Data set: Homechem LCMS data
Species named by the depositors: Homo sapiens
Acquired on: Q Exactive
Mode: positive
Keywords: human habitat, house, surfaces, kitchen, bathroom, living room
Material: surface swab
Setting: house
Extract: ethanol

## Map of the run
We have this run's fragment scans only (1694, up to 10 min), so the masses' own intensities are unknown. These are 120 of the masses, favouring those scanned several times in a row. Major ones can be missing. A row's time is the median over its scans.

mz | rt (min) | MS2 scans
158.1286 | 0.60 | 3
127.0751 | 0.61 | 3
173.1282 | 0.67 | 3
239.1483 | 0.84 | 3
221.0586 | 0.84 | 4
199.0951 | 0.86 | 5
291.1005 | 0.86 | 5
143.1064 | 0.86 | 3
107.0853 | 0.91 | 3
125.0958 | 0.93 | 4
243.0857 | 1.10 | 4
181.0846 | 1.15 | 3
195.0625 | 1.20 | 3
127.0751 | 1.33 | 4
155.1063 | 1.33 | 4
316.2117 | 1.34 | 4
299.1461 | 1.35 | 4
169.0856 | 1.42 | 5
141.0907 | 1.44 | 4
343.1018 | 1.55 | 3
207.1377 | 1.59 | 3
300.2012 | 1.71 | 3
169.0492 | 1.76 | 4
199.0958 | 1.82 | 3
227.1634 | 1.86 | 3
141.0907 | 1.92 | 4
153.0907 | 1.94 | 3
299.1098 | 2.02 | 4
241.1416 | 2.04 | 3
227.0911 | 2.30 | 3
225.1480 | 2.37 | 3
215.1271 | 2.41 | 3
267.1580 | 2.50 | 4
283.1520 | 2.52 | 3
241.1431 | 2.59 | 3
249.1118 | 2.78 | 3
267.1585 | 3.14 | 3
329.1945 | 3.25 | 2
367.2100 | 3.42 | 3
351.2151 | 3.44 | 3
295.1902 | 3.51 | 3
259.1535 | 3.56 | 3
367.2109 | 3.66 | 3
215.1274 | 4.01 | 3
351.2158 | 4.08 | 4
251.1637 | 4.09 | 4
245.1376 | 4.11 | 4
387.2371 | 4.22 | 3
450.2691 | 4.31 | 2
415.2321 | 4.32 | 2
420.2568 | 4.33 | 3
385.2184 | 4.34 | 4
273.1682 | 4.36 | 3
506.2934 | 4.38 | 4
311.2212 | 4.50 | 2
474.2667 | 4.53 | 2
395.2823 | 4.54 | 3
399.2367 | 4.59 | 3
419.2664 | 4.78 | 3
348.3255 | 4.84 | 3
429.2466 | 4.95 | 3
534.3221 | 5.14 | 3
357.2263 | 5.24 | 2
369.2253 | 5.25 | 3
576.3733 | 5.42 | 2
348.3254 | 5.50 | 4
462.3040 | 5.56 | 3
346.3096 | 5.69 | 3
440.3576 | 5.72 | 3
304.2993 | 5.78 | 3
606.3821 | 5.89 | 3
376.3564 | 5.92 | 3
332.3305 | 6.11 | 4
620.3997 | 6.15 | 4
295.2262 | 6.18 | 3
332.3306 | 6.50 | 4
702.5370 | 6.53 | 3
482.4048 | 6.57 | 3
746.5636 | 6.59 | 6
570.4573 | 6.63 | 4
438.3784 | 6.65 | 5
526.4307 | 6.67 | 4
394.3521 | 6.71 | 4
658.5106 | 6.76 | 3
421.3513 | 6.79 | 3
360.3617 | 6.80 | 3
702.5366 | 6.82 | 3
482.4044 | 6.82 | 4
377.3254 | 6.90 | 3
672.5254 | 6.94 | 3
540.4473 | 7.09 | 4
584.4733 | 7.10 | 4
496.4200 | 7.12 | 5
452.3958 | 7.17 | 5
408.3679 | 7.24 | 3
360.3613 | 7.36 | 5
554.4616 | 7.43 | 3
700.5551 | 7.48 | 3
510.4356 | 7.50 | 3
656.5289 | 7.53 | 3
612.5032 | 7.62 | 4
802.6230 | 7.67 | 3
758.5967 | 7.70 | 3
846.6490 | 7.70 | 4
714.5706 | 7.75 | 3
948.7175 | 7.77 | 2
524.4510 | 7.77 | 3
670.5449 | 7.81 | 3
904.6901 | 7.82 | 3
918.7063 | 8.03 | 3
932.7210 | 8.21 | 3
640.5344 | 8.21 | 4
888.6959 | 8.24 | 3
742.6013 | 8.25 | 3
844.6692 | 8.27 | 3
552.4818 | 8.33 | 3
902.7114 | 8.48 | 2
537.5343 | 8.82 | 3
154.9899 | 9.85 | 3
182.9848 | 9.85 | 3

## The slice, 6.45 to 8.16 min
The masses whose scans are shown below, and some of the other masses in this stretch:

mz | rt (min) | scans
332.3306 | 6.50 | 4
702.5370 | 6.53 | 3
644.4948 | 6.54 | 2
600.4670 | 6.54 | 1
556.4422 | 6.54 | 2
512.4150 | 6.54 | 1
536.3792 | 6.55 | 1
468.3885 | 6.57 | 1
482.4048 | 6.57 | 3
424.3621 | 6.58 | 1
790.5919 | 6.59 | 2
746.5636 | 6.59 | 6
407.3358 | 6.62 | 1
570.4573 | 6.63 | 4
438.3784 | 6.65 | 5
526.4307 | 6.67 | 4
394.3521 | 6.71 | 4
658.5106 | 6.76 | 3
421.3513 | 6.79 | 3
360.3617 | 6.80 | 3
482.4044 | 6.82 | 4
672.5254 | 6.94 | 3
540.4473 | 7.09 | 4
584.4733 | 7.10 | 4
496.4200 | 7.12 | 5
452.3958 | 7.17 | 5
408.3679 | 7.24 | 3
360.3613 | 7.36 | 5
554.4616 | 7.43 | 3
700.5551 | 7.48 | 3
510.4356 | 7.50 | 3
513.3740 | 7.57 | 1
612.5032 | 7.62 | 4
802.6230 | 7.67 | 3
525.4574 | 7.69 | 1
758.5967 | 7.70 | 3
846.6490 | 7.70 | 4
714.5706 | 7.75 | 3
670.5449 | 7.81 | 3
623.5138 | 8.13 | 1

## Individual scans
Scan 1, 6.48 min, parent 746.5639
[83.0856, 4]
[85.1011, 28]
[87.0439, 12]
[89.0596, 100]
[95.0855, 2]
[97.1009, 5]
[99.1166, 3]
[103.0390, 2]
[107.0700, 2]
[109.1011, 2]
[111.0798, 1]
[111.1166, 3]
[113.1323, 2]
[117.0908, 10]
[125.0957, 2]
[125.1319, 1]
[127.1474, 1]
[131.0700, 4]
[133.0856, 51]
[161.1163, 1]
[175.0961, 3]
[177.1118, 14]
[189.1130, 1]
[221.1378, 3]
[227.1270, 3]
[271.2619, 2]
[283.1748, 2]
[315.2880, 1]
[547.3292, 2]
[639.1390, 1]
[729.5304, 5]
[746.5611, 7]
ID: [M+NH4]+ of C37H76O13; a weak lead is CCCCCCCCCCCCCOCCOCCOCCOCCOCCOCCOCCOCCOCCOCCOCCOCCO or something close to it.
Chance of each structure for C37H76O13 [M+NH4]+: CCCCCCCCCCCCCOCCOCCOCCOCCOCCOCCOCCOCCOCCOCCOCCOCCO, p=0.37 | CC(C)CCCCCCCCCCOCCOCCOCCOCCOCCOCCOCCOCCOCCOCCOCCOCCO, p=0.04 | other, p=0.59
Peak formulas, by exact mass: 83.0856: C6H11+ | 85.1011: C6H13+ | 87.0439: C4H7O2+ | 89.0596: C4H9O2+ | 97.1009: C7H13+ | 117.0908: C6H13O2+ | 133.0856: C6H13O3+ | 177.1118: C8H17O4+ | 746.5611: C37H80NO13+ (precursor)

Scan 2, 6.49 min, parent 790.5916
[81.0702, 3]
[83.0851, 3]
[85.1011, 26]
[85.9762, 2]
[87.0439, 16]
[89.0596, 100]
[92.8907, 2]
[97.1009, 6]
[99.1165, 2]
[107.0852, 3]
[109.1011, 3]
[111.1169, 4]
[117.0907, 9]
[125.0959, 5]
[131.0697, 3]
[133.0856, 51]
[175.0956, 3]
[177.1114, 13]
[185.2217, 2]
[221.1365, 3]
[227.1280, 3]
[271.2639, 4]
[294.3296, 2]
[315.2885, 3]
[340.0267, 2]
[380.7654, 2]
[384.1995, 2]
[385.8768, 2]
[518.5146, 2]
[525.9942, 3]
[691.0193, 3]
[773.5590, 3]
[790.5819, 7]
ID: Likely formula C39H80O14 ([M+NH4]+, ion C39H84NO14+).
Chance of each structure for C39H80O14 [M+NH4]+: CCCCCCCCCCCCCOCCOCCOCCOCCOCCOCCOCCOCCOCCOCCOCCOCCOCCO, p=0.45 | CC(C)CCCCCCCCCCOCCOCCOCCOCCOCCOCCOCCOCCOCCOCCOCCOCCOCCO, p=0.05 | other, p=0.50
Peak formulas, by exact mass: 85.1011: C6H13+ | 87.0439: C4H7O2+ | 89.0596: C4H9O2+ | 97.1009: C7H13+ | 117.0907: C6H13O2+ | 133.0856: C6H13O3+ | 177.1114: C8H17O4+ | 790.5819: C39H84NO14+ (precursor)

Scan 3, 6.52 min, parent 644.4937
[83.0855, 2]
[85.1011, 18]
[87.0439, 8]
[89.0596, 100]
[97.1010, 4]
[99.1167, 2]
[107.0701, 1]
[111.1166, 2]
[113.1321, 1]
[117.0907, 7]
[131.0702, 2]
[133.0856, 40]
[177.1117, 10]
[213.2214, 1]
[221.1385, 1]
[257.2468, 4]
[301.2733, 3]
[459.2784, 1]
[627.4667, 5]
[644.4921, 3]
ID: [M+NH4]+ of C32H66O11; a weak lead is CCCCCCCCCCCCOCCOCCOCCOCCOCCOCCOCCOCCOCCOCCO or something close to it. Likely class: Organooxygen compounds.
Peak formulas, by exact mass: 85.1011: C6H13+ | 87.0439: C4H7O2+ | 89.0596: C4H9O2+ | 117.0907: C6H13O2+ | 133.0856: C6H13O3+ | 177.1117: C8H17O4+ | 627.4667: C32H67O11+ (NH3 lost) | 644.4921: C32H70NO11+ (precursor)

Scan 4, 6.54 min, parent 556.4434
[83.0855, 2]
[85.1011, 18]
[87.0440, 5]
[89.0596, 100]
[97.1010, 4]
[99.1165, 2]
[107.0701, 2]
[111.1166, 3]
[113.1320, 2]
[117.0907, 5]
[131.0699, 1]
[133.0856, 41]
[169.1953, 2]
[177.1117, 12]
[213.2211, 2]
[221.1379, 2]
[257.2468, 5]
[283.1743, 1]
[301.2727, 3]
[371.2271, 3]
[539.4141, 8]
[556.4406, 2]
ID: [M+NH4]+ of C28H58O9; a weak lead is Octaethylene glycol monododecyl ether, CCCCCCCCCCCCOCCOCCOCCOCCOCCOCCOCCOCCO or something close to it. Likely class: Organooxygen compounds.
Peak formulas, by exact mass: 85.1011: C6H13+ | 87.0440: C4H7O2+ | 89.0596: C4H9O2+ | 117.0907: C6H13O2+ | 133.0856: C6H13O3+ | 177.1117: C8H17O4+ | 257.2468: C16H33O2+ | 539.4141: C28H59O9+ (NH3 lost) | 556.4406: C28H62NO9+ (precursor)

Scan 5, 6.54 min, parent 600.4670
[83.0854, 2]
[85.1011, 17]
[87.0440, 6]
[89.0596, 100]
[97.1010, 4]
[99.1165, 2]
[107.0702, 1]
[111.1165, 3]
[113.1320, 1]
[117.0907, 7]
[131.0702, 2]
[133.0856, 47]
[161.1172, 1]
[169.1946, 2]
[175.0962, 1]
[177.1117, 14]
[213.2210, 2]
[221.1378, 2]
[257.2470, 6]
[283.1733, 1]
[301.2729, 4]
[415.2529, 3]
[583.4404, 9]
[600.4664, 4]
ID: [M+NH4]+ of C30H62O10; a weak lead is CCCCCCCCCCOCC(C)OCC(C)OCCOCCOCCOCCOCCOCCOCCO or something close to it. Likely class: Organooxygen compounds.
Peak formulas, by exact mass: 85.1011: C6H13+ | 87.0440: C4H7O2+ | 89.0596: C4H9O2+ | 117.0907: C6H13O2+ | 133.0856: C6H13O3+ | 177.1117: C8H17O4+ | 257.2470: C16H33O2+ | 583.4404: C30H63O10+ (NH3 lost) | 600.4664: C30H66NO10+ (precursor)

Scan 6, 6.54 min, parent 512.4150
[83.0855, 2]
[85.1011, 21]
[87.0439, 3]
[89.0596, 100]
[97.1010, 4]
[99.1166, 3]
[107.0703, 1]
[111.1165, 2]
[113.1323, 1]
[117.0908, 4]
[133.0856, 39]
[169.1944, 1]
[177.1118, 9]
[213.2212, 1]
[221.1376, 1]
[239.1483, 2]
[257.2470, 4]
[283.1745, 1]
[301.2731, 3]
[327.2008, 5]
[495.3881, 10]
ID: [M+NH4]+ of C26H54O8; probably Dodecylheptaglycol, CCCCCCCCCCCCOCCOCCOCCOCCOCCOCCOCCO or a near isomer. Likely class: Organooxygen compounds.
Peak formulas, by exact mass: 85.1011: C6H13+ | 89.0596: C4H9O2+ | 117.0908: C6H13O2+ | 133.0856: C6H13O3+ | 177.1118: C8H17O4+ | 327.2008: C14H31O8+ | 495.3881: C26H55O8+ (NH3 lost)

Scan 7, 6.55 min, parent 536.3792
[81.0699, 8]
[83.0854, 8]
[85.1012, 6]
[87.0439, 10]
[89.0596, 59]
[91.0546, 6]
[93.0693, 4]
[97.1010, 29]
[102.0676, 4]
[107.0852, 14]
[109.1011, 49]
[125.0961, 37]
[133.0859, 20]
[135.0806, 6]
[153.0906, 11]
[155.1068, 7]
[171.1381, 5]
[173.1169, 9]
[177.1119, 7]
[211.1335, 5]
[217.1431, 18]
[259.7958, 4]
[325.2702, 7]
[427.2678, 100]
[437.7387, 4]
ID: By mass alone: 173.1169 C9H17O3+, 155.1068 C9H15O2+, 135.0806 C9H11O+, 133.0859 C6H13O3+, 109.1011 C8H13+, 107.0852 C8H11+, 97.1010 C7H13+, 91.0546 C7H7+, 89.0596 C4H9O2+, 87.0439 C4H7O2+, 85.1012 C6H13+, 83.0854 C6H11+, 81.0699 C6H9+. Formula candidates: C27H54NO9+ 0.45.

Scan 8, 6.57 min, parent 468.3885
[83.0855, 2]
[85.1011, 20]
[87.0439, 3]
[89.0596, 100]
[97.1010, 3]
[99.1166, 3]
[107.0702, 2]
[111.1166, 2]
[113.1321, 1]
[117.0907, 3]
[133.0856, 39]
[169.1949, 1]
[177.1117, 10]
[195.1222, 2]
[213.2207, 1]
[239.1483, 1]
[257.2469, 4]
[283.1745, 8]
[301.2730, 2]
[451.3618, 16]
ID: Likely formula C24H50O7 ([M+NH4]+, ion C24H54NO7+). Likely class: Organooxygen compounds.
Chance of each structure for C24H50O7 [M+NH4]+: Hexaethylene glycol monododecyl ether, CCCCCCCCCCCCOCCOCCOCCOCCOCCOCCO, p=0.38 | CCCCCCCCCCC(C)OCCOCCOCCOCCOCCOCCO (in silico), p=0.05 | other, p=0.57
Peak formulas, by exact mass: 85.1011: C6H13+ | 257.2469: C16H33O2+ | 283.1745: C12H27O7+ | 451.3618: C24H51O7+ (NH3 lost)

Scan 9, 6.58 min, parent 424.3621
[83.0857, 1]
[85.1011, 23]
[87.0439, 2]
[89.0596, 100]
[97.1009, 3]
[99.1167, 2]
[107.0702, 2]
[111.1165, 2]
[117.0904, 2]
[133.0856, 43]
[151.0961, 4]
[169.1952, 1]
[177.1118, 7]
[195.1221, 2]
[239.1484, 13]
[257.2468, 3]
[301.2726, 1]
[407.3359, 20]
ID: [M+NH4]+ of C22H46O6; probably Laureth-5, CCCCCCCCCCCCOCCOCCOCCOCCOCCO or a near isomer. Likely class: Organooxygen compounds.
Peak formulas, by exact mass: 85.1011: C6H13+ | 239.1484: C10H23O6+ | 407.3359: C22H47O6+ (NH3 lost)

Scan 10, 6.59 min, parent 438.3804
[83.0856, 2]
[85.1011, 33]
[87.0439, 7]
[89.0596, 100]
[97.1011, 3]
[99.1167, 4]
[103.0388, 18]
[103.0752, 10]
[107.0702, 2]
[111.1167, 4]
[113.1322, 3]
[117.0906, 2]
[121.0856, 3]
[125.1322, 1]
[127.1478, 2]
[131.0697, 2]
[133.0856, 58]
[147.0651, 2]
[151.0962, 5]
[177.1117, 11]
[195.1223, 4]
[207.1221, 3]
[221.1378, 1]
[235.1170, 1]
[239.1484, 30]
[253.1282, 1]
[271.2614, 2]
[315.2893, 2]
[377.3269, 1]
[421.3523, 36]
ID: By mass alone: 133.0856 C6H13O3+, 103.0752 C5H11O2+, 103.0388 C4H7O3+, 89.0596 C4H9O2+, 87.0439 C4H7O2+, 85.1011 C6H13+.

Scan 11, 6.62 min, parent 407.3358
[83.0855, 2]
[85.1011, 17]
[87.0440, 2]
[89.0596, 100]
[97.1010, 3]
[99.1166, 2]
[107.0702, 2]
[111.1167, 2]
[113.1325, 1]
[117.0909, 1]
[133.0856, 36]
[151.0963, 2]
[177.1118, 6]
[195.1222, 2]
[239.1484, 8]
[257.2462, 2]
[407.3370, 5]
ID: Appears at about the same time as scan 9, and the two masses fit one molecule, C22H46O6, as [M+NH4]+ there and [M+H]+ here. [M+H]+ of Laureth-5 (C22H46O6); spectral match. CCCCCCCCCCCCOCCOCCOCCOCCOCCO The spectrum does not place double bonds or branches. Class: Organic oxygen compounds / Organooxygen compounds.
Peak formulas, by exact mass: 83.0855: C6H11+ | 85.1011: C6H13+ | 87.0440: C4H7O2+ | 97.1010: C7H13+ | 99.1166: C7H15+ | 111.1167: C8H15+ | 113.1325: C8H17+ | 117.0909: C6H13O2+ | 151.0963: C6H15O4+ | 195.1222: C8H19O5+ | 239.1484: C10H23O6+ | 407.3370: C22H47O6+ (precursor)

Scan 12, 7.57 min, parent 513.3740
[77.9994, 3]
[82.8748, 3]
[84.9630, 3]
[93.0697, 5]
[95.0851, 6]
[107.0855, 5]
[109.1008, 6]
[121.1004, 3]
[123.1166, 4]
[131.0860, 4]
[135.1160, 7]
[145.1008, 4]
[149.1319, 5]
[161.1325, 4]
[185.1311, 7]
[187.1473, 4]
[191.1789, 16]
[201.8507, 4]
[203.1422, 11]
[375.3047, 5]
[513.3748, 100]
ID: By mass alone: 161.1325 C12H17+, 149.1319 C11H17+, 145.1008 C11H13+, 135.1160 C10H15+, 123.1166 C9H15+, 121.1004 C9H13+, 109.1008 C8H13+, 107.0855 C8H11+, 95.0851 C7H11+, 93.0697 C7H9+.

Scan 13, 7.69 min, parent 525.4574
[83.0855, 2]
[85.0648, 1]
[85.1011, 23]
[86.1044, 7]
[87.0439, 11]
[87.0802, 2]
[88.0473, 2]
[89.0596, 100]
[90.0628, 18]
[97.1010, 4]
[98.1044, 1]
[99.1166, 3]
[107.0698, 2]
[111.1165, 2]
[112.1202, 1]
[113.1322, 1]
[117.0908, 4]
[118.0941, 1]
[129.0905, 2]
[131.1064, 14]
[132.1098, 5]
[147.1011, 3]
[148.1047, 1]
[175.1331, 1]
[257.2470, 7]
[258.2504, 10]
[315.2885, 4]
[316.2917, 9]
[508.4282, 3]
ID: By mass alone: 131.1064 C7H15O2+, 89.0596 C4H9O2+, 87.0439 C4H7O2+, 85.1011 C6H13+.

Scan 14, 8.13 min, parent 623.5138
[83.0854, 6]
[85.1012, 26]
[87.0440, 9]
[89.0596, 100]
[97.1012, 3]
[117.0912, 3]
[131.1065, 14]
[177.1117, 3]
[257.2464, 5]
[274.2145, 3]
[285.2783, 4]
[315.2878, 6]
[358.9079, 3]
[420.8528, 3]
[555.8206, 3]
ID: By mass alone: 131.1065 C7H15O2+, 89.0596 C4H9O2+, 87.0440 C4H7O2+, 85.1012 C6H13+, 83.0854 C6H11+.

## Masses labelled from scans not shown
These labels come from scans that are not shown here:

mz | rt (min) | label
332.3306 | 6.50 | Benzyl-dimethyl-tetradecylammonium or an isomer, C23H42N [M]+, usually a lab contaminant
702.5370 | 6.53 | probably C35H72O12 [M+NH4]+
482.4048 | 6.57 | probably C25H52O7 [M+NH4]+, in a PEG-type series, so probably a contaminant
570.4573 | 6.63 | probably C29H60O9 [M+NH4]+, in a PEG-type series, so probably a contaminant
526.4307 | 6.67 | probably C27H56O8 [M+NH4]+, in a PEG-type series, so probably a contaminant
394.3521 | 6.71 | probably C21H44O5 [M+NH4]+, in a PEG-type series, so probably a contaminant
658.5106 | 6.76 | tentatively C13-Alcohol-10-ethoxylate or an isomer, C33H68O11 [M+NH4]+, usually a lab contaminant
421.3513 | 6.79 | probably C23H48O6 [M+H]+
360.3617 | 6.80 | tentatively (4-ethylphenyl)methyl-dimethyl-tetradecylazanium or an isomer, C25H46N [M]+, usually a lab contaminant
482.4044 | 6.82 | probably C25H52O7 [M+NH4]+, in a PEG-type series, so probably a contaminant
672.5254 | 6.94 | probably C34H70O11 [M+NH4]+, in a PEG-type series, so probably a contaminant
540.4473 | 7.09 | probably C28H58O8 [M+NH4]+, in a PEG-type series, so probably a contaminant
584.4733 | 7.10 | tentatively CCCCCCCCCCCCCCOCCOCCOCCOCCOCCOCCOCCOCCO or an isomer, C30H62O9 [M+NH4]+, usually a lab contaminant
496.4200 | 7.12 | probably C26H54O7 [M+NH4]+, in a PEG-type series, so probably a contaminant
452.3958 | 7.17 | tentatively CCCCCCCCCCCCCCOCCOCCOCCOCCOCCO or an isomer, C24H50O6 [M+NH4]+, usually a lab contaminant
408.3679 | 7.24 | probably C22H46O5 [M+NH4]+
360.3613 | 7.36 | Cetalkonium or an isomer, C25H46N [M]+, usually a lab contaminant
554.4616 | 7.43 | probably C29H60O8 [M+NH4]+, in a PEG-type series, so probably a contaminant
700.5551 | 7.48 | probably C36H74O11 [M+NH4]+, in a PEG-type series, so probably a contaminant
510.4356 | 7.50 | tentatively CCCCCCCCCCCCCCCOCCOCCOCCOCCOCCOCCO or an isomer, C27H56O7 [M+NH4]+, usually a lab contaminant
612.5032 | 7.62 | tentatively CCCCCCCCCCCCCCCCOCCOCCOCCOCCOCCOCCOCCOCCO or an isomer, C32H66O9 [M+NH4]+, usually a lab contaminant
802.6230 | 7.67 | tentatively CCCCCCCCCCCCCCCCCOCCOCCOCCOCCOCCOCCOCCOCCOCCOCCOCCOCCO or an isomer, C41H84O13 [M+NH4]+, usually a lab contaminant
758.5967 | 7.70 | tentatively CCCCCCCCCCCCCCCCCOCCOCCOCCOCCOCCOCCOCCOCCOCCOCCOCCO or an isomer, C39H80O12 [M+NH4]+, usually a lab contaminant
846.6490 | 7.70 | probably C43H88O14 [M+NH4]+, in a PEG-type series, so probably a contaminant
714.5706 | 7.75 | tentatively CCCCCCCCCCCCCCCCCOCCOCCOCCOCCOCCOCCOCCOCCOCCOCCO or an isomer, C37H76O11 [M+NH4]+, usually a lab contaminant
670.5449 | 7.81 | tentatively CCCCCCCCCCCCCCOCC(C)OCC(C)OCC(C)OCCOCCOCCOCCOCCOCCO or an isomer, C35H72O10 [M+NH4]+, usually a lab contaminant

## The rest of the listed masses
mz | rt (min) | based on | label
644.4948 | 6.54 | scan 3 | tentatively CCCCCCCCCCCCOCCOCCOCCOCCOCCOCCOCCOCCOCCOCCO or an isomer, C32H66O11 [M+NH4]+, usually a lab contaminant
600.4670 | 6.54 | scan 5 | tentatively CCCCCCCCCCOCC(C)OCC(C)OCCOCCOCCOCCOCCOCCOCCO or an isomer, C30H62O10 [M+NH4]+, usually a lab contaminant
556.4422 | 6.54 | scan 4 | tentatively Octaethylene glycol monododecyl ether or an isomer, C28H58O9 [M+NH4]+, usually a lab contaminant
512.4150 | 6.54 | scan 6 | likely Dodecylheptaglycol or an isomer, C26H54O8 [M+NH4]+, usually a lab contaminant
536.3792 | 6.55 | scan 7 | not assigned
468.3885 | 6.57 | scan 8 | probably C24H50O7 [M+NH4]+, in a PEG-type series, so probably a contaminant
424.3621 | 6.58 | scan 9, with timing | probably [M+NH4]+ of the molecule that gives 407.3358 (putatively Laureth-5 or an isomer), usually a lab contaminant
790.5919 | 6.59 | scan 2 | probably C39H80O14 [M+NH4]+
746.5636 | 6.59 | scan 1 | tentatively CCCCCCCCCCCCCOCCOCCOCCOCCOCCOCCOCCOCCOCCOCCOCCOCCO or an isomer, C37H76O13 [M+NH4]+, usually a lab contaminant
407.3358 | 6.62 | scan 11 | putatively Laureth-5 or an isomer, C22H46O6 [M+H]+, usually a lab contaminant
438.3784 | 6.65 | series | likely a PEG-type polymer or detergent, one of a series 44.026 Da apart in neutral mass
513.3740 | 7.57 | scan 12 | not assigned
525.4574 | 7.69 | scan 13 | not assigned
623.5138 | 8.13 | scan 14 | not assigned

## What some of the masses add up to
- At 6.62 min, 2 masses probably come from one molecule, putatively Laureth-5 or an isomer (C22H46O6), usually a lab contaminant: 407.3358 [M+H]+ and 424.3621 [M+NH4]+.